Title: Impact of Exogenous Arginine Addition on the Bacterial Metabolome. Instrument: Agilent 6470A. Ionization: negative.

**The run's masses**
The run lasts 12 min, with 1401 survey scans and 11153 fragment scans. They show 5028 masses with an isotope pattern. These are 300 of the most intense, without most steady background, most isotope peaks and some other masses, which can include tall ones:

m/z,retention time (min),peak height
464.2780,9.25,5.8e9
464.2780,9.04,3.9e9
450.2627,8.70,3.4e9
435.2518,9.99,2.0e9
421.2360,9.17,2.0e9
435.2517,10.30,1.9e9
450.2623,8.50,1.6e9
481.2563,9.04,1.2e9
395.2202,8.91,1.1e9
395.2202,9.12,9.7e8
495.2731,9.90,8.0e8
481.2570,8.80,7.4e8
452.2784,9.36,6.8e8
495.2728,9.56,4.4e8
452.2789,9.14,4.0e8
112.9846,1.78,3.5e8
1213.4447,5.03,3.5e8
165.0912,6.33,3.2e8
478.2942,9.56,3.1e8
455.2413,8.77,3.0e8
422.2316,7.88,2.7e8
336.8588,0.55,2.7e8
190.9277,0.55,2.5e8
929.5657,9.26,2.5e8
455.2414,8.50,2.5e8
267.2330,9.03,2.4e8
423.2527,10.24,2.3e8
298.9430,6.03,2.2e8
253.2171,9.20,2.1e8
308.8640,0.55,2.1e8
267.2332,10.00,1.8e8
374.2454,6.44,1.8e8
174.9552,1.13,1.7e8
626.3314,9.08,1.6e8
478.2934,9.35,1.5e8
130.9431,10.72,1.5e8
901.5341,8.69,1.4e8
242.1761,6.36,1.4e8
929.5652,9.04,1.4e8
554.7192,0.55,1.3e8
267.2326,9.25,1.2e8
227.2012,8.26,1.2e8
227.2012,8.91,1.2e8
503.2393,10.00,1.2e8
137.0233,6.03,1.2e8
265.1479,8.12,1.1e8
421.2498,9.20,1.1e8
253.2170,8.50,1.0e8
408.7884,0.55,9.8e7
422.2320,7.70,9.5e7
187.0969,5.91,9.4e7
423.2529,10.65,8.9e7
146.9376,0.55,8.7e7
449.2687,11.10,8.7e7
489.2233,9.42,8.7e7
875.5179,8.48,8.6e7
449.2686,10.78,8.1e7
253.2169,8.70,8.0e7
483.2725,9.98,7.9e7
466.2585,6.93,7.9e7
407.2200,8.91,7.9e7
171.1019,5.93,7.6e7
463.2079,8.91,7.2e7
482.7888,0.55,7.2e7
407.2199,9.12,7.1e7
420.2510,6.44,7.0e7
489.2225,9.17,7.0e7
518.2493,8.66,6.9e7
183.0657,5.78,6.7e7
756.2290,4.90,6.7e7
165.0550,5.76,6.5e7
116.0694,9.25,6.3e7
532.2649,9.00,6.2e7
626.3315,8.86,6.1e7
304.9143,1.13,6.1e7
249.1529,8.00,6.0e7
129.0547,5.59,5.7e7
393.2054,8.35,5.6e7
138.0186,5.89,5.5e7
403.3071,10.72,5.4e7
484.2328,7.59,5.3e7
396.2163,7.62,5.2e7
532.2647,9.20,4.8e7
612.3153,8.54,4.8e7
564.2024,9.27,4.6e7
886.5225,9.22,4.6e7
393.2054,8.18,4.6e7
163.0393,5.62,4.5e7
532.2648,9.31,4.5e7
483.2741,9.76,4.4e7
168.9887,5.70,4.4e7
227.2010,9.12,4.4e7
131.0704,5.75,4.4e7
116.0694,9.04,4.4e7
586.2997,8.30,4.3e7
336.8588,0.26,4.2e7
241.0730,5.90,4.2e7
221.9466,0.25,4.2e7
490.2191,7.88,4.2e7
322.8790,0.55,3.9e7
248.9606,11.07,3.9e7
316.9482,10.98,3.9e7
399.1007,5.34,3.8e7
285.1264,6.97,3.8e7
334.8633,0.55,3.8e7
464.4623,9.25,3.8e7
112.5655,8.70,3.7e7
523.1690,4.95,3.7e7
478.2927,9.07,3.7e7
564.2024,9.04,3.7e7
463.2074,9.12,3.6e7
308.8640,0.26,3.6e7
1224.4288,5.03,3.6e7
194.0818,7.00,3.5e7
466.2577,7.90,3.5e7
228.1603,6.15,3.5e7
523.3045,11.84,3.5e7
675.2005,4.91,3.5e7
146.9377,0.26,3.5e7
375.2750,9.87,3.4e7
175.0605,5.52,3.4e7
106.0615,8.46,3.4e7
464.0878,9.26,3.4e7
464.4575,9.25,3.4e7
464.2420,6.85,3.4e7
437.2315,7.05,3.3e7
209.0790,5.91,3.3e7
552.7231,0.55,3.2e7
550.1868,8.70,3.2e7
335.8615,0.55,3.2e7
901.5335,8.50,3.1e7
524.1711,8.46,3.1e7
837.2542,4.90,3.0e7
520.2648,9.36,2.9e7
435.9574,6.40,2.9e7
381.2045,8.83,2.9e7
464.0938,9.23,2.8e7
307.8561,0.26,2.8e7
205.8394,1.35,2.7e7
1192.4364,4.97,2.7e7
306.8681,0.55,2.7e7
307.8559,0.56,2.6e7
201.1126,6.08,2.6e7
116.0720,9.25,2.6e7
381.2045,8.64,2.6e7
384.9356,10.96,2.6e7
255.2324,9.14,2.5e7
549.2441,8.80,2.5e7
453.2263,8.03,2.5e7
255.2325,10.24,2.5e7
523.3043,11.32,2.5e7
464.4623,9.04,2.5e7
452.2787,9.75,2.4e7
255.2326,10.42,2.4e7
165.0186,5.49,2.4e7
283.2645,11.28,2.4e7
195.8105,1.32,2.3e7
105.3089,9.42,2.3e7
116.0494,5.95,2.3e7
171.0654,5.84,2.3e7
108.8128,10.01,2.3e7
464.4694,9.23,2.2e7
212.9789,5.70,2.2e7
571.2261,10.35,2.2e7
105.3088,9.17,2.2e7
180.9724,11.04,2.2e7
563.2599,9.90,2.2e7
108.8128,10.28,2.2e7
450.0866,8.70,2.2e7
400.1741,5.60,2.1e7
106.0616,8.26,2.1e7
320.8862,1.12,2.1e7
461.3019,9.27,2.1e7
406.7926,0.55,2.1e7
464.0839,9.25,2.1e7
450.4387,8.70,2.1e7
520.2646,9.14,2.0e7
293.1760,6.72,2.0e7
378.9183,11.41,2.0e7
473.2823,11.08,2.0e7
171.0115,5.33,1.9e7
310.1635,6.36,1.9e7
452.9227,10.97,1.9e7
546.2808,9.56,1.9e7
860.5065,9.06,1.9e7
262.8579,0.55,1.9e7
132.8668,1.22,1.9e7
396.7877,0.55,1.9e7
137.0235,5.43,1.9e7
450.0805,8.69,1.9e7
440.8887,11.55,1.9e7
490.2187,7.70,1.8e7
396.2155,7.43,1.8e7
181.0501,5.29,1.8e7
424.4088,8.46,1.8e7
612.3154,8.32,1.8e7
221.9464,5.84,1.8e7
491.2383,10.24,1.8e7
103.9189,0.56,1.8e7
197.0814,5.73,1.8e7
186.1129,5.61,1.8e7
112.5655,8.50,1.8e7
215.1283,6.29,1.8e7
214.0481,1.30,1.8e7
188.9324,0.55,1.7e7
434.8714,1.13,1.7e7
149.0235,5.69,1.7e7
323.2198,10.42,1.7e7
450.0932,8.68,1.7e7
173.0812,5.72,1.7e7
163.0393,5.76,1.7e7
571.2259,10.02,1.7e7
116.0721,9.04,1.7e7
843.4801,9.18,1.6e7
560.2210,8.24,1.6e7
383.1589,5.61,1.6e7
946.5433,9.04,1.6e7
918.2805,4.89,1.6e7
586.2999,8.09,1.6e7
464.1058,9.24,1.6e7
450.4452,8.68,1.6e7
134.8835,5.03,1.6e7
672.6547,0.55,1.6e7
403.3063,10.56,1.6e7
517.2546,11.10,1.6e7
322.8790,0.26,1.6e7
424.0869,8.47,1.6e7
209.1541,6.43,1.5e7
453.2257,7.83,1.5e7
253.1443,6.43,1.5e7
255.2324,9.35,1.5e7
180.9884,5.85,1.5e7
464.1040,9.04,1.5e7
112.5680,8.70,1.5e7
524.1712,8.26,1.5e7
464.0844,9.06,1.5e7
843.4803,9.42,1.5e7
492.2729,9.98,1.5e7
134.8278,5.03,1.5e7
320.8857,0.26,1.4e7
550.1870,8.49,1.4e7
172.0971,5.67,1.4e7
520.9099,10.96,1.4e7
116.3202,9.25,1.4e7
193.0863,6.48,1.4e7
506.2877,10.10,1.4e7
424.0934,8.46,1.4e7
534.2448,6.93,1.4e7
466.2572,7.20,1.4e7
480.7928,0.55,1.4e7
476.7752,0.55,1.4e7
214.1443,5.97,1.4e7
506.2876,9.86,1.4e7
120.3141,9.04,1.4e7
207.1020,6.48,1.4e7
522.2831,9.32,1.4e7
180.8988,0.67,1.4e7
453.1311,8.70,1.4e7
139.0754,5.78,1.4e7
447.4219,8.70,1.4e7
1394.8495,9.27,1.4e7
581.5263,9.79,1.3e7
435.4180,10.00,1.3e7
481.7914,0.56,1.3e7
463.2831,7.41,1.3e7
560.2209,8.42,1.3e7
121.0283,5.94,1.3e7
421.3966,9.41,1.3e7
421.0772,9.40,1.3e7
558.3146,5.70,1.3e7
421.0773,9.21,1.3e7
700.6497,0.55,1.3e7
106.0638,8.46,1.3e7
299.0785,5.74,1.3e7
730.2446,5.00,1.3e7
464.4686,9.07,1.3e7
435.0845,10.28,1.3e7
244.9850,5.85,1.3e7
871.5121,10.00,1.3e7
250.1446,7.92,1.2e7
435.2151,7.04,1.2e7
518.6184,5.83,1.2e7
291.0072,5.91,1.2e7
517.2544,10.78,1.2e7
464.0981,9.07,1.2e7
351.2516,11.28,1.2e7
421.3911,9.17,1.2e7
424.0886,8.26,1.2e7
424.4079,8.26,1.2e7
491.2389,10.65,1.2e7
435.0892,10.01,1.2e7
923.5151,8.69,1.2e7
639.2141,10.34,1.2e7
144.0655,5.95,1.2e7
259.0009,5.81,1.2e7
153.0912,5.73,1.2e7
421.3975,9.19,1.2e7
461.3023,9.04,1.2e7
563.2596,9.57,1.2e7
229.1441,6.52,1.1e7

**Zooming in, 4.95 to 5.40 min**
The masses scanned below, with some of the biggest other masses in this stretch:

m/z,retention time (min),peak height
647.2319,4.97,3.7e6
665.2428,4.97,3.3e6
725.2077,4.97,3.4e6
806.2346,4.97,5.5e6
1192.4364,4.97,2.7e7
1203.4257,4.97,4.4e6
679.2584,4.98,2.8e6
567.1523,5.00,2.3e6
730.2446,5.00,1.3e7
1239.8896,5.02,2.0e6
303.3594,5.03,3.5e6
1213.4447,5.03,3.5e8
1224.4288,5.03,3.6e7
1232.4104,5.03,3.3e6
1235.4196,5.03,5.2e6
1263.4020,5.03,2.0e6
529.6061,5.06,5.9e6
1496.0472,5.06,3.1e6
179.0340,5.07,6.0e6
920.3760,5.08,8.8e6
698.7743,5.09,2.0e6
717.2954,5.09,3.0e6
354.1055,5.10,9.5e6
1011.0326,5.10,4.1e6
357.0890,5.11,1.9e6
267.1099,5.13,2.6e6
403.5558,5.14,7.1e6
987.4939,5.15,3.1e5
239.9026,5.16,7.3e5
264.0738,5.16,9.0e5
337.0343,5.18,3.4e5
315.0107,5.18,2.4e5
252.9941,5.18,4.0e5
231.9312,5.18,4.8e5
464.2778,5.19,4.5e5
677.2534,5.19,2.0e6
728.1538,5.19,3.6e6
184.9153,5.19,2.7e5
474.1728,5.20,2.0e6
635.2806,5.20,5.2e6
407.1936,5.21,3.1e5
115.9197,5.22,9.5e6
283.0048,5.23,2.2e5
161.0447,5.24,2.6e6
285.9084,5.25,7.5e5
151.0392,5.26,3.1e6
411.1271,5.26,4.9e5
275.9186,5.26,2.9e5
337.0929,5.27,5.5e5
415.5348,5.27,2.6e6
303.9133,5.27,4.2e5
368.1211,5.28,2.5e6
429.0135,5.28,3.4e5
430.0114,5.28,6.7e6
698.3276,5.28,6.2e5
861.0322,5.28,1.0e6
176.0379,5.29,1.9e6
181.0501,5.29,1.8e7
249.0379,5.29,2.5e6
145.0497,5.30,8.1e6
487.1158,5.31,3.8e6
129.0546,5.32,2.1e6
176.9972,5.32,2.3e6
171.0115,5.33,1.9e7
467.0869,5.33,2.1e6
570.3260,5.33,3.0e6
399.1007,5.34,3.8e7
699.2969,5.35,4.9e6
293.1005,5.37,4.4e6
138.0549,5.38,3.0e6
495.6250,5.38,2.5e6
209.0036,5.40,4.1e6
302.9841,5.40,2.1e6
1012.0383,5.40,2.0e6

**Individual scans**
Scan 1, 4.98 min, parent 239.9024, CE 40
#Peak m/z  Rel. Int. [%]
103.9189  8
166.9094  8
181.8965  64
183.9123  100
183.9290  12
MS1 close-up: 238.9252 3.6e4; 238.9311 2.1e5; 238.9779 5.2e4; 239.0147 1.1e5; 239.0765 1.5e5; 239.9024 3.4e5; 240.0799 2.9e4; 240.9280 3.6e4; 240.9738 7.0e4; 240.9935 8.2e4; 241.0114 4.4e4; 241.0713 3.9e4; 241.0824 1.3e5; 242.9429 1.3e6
Likely inorganic or metal-containing ion. Confidence 0.80.

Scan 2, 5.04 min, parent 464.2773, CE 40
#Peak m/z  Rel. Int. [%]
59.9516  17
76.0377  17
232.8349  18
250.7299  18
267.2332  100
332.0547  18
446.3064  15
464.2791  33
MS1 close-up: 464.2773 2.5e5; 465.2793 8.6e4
A weak lead: LPE 17:1, C22H44NO7P, [M-H]-.

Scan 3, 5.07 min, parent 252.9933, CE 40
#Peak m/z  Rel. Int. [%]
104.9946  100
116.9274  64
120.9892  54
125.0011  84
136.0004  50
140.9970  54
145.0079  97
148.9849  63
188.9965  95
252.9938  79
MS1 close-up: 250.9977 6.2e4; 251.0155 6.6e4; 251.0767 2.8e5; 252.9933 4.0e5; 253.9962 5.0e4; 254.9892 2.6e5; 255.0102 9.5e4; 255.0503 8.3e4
Composition C6H3F6O4-; not identified further. Confidence 0.99.
Assigned peaks:
104.9946 C4F3-
120.9892 C4F3O-
140.9970 C4HF4O-
145.0079 C4H2F5-
188.9965 C5H2F5O2- (loss of CHFO2)
252.9938 C6H3F6O4- (precursor)

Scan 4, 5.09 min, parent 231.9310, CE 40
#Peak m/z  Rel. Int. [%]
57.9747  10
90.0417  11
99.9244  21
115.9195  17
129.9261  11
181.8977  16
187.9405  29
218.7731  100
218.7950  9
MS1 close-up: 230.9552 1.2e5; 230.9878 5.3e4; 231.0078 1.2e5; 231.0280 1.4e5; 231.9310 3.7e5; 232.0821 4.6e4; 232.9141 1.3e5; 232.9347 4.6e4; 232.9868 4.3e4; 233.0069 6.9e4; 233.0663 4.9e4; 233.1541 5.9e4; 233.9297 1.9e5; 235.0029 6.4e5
Likely inorganic or metal-containing ion. Confidence 0.65.

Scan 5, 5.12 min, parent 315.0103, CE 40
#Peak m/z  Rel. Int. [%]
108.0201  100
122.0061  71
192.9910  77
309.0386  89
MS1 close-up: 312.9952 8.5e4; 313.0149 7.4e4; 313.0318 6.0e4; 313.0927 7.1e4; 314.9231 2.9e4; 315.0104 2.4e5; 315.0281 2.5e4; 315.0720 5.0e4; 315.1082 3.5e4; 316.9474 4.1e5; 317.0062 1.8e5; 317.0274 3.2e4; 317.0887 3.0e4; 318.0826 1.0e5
Best ion formula, uncertain: C8H6F7O5-. Another ion of the same compound would help confirm this. Confidence 0.81.

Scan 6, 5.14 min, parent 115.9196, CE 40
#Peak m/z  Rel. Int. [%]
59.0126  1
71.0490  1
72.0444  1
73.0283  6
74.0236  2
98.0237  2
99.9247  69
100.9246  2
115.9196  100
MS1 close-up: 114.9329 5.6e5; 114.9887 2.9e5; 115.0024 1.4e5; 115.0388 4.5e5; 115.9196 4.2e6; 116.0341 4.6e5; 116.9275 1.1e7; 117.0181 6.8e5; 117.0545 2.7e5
Likely inorganic or metal-containing ion. Confidence 0.80.

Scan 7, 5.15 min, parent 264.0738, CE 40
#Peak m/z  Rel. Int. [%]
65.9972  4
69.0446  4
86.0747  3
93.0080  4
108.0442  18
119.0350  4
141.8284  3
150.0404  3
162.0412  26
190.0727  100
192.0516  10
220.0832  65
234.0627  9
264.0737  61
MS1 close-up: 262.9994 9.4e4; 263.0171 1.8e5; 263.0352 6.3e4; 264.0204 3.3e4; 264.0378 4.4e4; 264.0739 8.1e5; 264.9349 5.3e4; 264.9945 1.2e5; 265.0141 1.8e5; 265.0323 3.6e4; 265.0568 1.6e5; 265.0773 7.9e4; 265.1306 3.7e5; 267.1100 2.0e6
C10H10N5O4-; most likely C10H11N5O4 as [M-H]-. No structure assigned. Confidence 0.86. Class: Pteridines and derivatives.
Assigned peaks:
108.0442 C6H6NO-
162.0412 C6H4N5O-
190.0727 C8H8N5O- (loss of C2H2O3)
192.0516 C7H6N5O2- (loss of C3H4O2)
220.0832 C9H10N5O2- (loss of CO2)
234.0627 C9H8N5O3- (loss of CH2O)
264.0737 C10H10N5O4- (precursor)

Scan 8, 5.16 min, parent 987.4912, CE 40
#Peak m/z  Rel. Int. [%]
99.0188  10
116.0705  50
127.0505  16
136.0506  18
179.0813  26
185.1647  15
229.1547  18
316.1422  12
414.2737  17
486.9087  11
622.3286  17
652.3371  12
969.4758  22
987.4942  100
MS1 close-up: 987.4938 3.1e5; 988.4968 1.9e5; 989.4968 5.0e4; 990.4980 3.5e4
Losses from the precursor: H2O to 969.4758.

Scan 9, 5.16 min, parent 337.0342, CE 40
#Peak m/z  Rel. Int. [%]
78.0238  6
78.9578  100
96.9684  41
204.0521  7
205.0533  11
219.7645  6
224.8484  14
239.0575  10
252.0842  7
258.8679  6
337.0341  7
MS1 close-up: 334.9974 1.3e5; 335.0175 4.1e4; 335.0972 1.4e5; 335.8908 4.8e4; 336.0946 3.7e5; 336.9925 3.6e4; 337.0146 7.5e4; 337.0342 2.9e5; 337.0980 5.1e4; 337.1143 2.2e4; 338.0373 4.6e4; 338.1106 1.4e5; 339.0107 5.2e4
Likely inorganic or metal-containing ion. Confidence 0.65.

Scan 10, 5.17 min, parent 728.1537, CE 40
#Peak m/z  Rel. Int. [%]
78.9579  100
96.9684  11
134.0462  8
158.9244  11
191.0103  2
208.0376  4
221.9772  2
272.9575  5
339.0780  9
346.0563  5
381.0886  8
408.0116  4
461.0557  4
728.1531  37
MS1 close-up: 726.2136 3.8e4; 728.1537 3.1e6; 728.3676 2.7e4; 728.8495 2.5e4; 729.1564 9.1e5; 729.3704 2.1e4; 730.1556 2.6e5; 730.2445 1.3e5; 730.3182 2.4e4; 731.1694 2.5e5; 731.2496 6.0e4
C23H36N7O14P2S-; most likely C23H37N7O14P2S as [M-H]-. No structure assigned. Confidence 0.97. Class: Fatty Acyls.
Ranked candidates for C23H37N7O14P2S [M-H]-:
3'-dephospho-acetyl-coenzyme A, CC(=O)SCCNC(=O)CCNC(=O)C(O)C(C)(C)COP(=O)(O)OP(=O)(O)OCC1OC(n2cnc3c(N)ncnc32)C(O)C1O, p=43%
none of these, p=57%
Assigned peaks:
78.9579 O3P-
96.9684 H2O4P-
728.1531 C23H36N7O14P2S- (precursor)

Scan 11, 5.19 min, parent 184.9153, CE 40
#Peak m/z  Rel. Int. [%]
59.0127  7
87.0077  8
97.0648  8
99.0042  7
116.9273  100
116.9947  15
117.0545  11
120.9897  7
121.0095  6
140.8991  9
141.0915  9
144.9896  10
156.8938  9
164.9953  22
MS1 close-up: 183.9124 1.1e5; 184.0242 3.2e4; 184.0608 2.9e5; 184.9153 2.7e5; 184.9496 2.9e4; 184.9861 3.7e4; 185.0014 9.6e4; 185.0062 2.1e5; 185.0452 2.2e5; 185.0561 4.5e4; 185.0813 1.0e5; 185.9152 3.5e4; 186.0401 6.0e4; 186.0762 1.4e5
Not annotated. The spectrum may be mixed.

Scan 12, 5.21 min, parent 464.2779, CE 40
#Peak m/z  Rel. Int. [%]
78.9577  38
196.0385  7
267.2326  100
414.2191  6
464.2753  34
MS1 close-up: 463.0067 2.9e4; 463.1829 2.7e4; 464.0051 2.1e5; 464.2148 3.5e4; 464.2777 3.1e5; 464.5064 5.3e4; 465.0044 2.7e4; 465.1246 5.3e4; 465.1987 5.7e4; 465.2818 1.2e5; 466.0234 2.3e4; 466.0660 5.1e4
C22H43NO7P-; most likely C22H44NO7P as [M-H]-. No structure assigned. Confidence 0.99.
Assigned peaks:
78.9577 O3P-
267.2326 C17H31O2-
464.2753 C22H43NO7P- (precursor)

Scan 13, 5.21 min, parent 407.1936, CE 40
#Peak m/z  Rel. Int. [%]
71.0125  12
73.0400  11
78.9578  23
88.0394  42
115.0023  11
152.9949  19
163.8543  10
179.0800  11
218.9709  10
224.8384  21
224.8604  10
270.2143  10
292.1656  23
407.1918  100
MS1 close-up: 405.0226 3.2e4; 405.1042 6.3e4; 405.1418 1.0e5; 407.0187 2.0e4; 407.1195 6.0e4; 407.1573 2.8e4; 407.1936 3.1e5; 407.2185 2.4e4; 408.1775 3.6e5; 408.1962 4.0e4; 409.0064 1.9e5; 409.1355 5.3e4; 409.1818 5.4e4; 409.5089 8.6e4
Not annotated.

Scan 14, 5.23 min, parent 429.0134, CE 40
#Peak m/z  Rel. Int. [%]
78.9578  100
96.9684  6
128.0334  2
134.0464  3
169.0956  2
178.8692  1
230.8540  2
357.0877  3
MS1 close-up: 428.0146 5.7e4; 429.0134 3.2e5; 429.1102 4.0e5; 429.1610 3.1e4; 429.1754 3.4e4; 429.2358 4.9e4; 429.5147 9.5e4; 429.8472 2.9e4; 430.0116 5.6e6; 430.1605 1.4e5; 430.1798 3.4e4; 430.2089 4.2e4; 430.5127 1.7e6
Likely inorganic or metal-containing ion. Confidence 0.80. The spectrum may be mixed.

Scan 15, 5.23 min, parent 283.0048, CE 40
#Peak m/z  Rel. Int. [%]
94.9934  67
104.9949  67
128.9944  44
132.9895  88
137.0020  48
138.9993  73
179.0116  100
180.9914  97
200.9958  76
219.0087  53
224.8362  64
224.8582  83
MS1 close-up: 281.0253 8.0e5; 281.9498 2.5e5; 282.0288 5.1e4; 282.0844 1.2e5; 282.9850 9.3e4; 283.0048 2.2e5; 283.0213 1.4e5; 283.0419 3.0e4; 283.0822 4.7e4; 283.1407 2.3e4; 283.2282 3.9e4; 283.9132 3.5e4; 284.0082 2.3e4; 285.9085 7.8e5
Composition C7H5F6O5-; not identified further. Another ion of the same compound would help confirm this. Confidence 0.92.
Assigned peaks:
104.9949 C4F3-
132.9895 C5F3O-
179.0116 C4H4F5O2-
200.9958 C6H2F5O2- (loss of CH3FO3)
219.0087 C6H4F5O3- (loss of CHFO2)

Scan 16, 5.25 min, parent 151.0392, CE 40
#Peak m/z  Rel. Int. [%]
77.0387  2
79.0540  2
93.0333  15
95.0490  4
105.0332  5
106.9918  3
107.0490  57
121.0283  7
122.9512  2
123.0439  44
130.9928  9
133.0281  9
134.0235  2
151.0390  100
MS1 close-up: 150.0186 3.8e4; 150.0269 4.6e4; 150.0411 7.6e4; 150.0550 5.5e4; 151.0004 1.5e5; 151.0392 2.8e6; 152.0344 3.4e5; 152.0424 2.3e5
Composition C8H7O3-; not identified further. Confidence 1.00.
Assigned peaks:
77.0387 C6H5- (loss of C2H2O3)
93.0333 C6H5O- (loss of C2H2O2)
95.0490 C6H7O- (loss of C2O2)
105.0332 C7H5O- (loss of CH2O2)
107.0490 C7H7O- (loss of CO2)
121.0283 C7H5O2- (loss of CH2O)
123.0439 C7H7O2- (loss of CO)
133.0281 C8H5O2- (loss of H2O)
151.0390 C8H7O3- (precursor)

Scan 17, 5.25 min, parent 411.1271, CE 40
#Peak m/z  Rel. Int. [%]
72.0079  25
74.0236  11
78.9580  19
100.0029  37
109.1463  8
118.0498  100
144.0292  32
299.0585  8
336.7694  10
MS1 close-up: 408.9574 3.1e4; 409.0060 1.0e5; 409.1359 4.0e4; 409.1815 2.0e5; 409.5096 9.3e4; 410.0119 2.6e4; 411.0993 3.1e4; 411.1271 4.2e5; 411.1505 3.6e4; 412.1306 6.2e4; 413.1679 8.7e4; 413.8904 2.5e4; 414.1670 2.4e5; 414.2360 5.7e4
[M-H]- of C15H20N6O8, probably N6-Threonylcarbamoyladenosine, CC(O)C(NC(=O)Nc1ncnc2c1ncn2C1OC(CO)C(O)C1O)C(=O)O. Confidence 0.85.
Ranked candidates for C15H20N6O8 [M-H]-:
N6-Threonylcarbamoyladenosine, CC(O)C(NC(=O)Nc1ncnc2c1ncn2C1OC(CO)C(O)C1O)C(=O)O, p=85%
none of these, p=15%
Assigned peaks:
72.0079 C2H2NO2-
74.0236 C2H4NO2- glycinate
100.0029 C3H2NO3-
118.0498 C4H8NO3-
144.0292 C5H6NO4-

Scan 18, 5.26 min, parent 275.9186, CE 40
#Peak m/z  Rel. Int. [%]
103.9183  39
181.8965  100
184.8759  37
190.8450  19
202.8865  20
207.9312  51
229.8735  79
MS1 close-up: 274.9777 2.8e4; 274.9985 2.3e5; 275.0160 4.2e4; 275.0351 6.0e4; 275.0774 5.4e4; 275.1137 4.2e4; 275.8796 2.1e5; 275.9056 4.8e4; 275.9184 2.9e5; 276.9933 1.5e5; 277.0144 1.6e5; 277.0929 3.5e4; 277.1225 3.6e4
Likely inorganic or metal-containing ion. Confidence 0.80. The spectrum may be mixed.

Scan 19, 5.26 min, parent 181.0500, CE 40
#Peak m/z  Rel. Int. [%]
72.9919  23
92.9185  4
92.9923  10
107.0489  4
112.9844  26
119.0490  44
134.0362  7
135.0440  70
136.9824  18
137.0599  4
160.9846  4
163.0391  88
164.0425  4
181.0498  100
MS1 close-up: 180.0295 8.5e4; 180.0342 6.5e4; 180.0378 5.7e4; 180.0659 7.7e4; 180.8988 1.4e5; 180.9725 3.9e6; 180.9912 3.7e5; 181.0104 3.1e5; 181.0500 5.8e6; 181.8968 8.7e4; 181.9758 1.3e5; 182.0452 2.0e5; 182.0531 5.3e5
Putatively Hydroxyphenyllactic acid (C9H10O4, [M-H]-): c1cc(CC(O)C(=O)O)ccc1O Ambiguous: 4-Hydroxyphenyllactic acid (CC(O)(C(=O)O)c1ccc(O)cc1) fits too. (Phenylpropanoic acids).
Assigned peaks:
72.9919 C2HO3-
107.0489 C7H7O- (loss of C2H2O3)
119.0490 C8H7O- (loss of CH2O3)
135.0440 C8H7O2- (loss of CH2O2)
163.0391 C9H7O3- (loss of H2O)
181.0498 C9H9O4- (precursor)

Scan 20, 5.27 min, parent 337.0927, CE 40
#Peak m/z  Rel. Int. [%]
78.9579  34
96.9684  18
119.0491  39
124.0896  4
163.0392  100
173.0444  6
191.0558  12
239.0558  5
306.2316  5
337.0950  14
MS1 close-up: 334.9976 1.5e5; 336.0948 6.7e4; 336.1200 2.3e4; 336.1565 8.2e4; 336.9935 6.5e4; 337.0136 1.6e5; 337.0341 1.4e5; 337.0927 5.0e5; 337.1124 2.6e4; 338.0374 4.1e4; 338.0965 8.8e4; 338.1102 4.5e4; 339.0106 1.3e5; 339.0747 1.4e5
[M-H]- of C16H18O8, probably O=C(C=Cc1ccc(O)cc1)OC1CC(O)(C(=O)O)CC(O)C1O. Confidence 0.83. Class: Organooxygen compounds.
Ranked candidates for C16H18O8 [M-H]-:
O=C(C=Cc1ccc(O)cc1)OC1CC(O)(C(=O)O)CC(O)C1O, p=83%
none of these, p=17%
Assigned peaks:
119.0491 C8H7O-
163.0392 C9H7O3- coumarate
173.0444 C7H9O5-
191.0558 C7H11O6- quinate
239.0558 C11H11O6- (loss of C5H6O2)
337.0950 C16H17O8- (precursor)

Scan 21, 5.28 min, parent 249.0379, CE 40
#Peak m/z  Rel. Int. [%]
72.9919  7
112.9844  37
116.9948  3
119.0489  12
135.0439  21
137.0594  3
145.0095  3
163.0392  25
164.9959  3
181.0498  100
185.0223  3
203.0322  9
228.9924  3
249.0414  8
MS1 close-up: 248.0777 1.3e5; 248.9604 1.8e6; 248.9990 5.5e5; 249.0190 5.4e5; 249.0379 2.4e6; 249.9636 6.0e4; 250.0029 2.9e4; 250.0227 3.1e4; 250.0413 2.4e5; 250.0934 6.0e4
Appears at about the same time as scan 19, and the two masses fit one molecule, C9H10O4, as [M-H]- there and [M-H+HCOONa]- here. So this ion is probably C10H10NaO6-.
Assigned peaks:
112.9844 C2H2NaO4-
163.0392 C9H7O3- (loss of CH3NaO3)
181.0498 C9H9O4- (loss of CHNaO2)
203.0322 C9H8NaO4- (loss of CH2O2)

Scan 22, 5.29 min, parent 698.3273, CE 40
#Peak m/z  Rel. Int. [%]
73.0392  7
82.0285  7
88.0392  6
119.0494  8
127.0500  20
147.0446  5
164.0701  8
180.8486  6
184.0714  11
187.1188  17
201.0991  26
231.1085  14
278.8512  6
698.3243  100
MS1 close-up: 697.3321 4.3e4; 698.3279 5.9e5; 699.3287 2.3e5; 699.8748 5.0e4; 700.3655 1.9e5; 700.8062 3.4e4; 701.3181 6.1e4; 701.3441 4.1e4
Unassigned.

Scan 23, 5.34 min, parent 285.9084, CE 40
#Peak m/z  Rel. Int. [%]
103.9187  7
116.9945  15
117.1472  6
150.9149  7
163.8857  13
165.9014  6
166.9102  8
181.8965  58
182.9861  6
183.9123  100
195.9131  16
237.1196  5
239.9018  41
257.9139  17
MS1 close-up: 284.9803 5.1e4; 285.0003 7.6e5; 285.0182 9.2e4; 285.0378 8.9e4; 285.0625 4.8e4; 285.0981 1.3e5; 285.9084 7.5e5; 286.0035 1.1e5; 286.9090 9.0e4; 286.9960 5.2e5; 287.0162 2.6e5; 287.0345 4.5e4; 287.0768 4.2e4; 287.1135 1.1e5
Likely inorganic or metal-containing ion. Confidence 0.80.

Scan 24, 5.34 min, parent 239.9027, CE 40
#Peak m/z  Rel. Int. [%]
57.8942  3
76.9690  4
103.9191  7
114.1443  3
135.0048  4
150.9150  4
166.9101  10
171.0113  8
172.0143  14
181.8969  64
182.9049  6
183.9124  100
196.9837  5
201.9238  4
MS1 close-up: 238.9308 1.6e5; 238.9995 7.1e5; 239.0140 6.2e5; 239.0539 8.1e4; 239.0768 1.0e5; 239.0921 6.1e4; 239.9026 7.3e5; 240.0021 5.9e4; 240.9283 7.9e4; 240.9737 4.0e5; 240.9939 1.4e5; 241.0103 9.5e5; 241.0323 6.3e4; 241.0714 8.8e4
Likely inorganic or metal-containing ion. Confidence 0.80.

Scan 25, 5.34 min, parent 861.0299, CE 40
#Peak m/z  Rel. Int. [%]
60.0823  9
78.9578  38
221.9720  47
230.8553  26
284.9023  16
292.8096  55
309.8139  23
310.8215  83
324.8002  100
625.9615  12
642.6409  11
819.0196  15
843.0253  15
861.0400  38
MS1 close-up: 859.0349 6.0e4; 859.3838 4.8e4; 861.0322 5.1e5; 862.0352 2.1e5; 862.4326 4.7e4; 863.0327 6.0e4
Losses from the precursor: C2H2O to 819.0196.

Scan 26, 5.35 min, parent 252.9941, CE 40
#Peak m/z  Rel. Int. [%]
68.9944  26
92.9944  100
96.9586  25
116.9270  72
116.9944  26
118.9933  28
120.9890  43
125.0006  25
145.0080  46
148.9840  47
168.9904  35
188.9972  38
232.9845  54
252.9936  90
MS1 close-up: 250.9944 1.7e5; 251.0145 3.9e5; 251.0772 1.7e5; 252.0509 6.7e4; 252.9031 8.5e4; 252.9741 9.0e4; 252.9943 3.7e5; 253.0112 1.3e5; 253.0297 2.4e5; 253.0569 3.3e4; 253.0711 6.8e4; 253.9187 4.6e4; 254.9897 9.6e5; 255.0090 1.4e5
Composition C6H3F6O4-; not identified further. Confidence 0.99.
Assigned peaks:
68.9944 CF3-
92.9944 C3F3-
116.9944 C5F3-
118.9933 C4HF2O2-
120.9890 C4F3O-
145.0080 C4H2F5-
148.9840 C5F3O2-
168.9904 C5HF4O2- (loss of CH2F2O2)
188.9972 C5H2F5O2- (loss of CHFO2)
252.9936 C6H3F6O4- (precursor)

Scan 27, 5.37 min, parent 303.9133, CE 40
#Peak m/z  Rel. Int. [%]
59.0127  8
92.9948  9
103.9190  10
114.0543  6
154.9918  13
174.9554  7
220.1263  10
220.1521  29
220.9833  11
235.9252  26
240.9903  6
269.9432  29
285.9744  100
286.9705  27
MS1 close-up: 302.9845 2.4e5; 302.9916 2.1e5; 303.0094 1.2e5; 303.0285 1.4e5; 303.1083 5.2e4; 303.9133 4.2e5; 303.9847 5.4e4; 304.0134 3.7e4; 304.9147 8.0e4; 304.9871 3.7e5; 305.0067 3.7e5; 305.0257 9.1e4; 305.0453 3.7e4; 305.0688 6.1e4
Likely inorganic or metal-containing ion. Confidence 0.80.

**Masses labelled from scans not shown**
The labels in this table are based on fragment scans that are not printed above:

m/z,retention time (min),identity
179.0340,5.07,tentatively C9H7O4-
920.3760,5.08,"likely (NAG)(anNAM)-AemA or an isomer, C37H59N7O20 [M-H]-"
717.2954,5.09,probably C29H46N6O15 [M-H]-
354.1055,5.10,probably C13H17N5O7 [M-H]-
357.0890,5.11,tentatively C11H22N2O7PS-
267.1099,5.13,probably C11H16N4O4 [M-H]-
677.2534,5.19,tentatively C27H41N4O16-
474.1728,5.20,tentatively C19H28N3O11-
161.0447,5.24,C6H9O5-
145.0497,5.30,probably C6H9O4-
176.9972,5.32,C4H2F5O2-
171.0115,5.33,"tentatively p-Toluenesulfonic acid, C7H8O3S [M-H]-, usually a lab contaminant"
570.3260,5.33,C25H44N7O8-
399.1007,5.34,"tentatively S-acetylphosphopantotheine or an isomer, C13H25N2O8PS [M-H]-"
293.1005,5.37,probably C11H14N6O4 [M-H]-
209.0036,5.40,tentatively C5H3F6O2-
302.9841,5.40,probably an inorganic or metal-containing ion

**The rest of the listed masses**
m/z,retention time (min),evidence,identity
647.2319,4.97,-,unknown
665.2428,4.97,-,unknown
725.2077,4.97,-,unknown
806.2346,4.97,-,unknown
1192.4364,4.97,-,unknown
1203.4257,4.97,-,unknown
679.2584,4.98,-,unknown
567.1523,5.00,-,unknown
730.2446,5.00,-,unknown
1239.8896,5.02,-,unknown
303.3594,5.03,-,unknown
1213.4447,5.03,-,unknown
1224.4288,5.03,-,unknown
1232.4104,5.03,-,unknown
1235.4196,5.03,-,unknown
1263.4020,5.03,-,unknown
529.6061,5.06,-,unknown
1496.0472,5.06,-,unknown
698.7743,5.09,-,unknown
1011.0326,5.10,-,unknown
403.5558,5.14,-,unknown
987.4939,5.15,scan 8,unknown
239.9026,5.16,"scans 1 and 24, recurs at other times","probably an inorganic or metal-containing ion (perhaps background, or a peak's tail)"
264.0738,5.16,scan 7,probably C10H11N5O4 [M-H]-
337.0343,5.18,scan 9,probably an inorganic or metal-containing ion
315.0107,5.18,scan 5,tentatively C8H6F7O5-
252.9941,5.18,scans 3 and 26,C6H3F6O4-
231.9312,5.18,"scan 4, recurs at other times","probably an inorganic or metal-containing ion (perhaps background, or a peak's tail)"
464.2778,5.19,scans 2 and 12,"tentatively LPE 17:1, C22H44NO7P [M-H]-, often an added standard"
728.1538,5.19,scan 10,probably C23H37N7O14P2S [M-H]-
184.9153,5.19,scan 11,unknown
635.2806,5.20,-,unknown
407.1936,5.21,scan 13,unknown
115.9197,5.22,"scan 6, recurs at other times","probably an inorganic or metal-containing ion (perhaps background, or a peak's tail)"
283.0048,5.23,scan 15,probably C7H5F6O5-
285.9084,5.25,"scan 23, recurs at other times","probably an inorganic or metal-containing ion (perhaps background, or a peak's tail)"
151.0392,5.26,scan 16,C8H7O3-
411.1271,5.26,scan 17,"likely N6-Threonylcarbamoyladenosine, C15H20N6O8 [M-H]-"
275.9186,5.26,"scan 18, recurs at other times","probably an inorganic or metal-containing ion (perhaps background, or a peak's tail)"
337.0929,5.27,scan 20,"likely O=C(C=Cc1ccc(O)cc1)OC1CC(O)(C(=O)O)CC(O)C1O, C16H18O8 [M-H]-"
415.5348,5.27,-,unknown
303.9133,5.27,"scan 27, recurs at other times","probably an inorganic or metal-containing ion (perhaps background, or a peak's tail)"
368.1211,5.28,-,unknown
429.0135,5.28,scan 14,probably an inorganic or metal-containing ion
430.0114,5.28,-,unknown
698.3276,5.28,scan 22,unknown
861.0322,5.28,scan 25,unknown
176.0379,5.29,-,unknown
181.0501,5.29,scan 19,"putatively Hydroxyphenyllactic acid or an isomer, C9H10O4 [M-H]-"
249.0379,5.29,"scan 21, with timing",probably [M-H+HCOONa]- of the molecule that gives 181.0501 (putatively Hydroxyphenyllactic acid or an isomer)
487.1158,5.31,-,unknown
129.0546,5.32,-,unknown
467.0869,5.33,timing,probably [M-H+HCOONa]- of the molecule that gives 399.1007 (tentatively S-acetylphosphopantotheine or an isomer)
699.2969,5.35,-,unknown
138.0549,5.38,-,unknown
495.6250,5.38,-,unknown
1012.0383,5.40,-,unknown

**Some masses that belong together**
- At 5.29 min, 2 masses probably come from one molecule, putatively Hydroxyphenyllactic acid or an isomer (C9H10O4): 181.0501 [M-H]- and 249.0379 [M-H+HCOONa]-.
- At 5.34 min, 2 masses probably come from one molecule, tentatively S-acetylphosphopantotheine or an isomer (C13H25N2O8PS): 399.1007 [M-H]- and 467.0869 [M-H+HCOONa]-.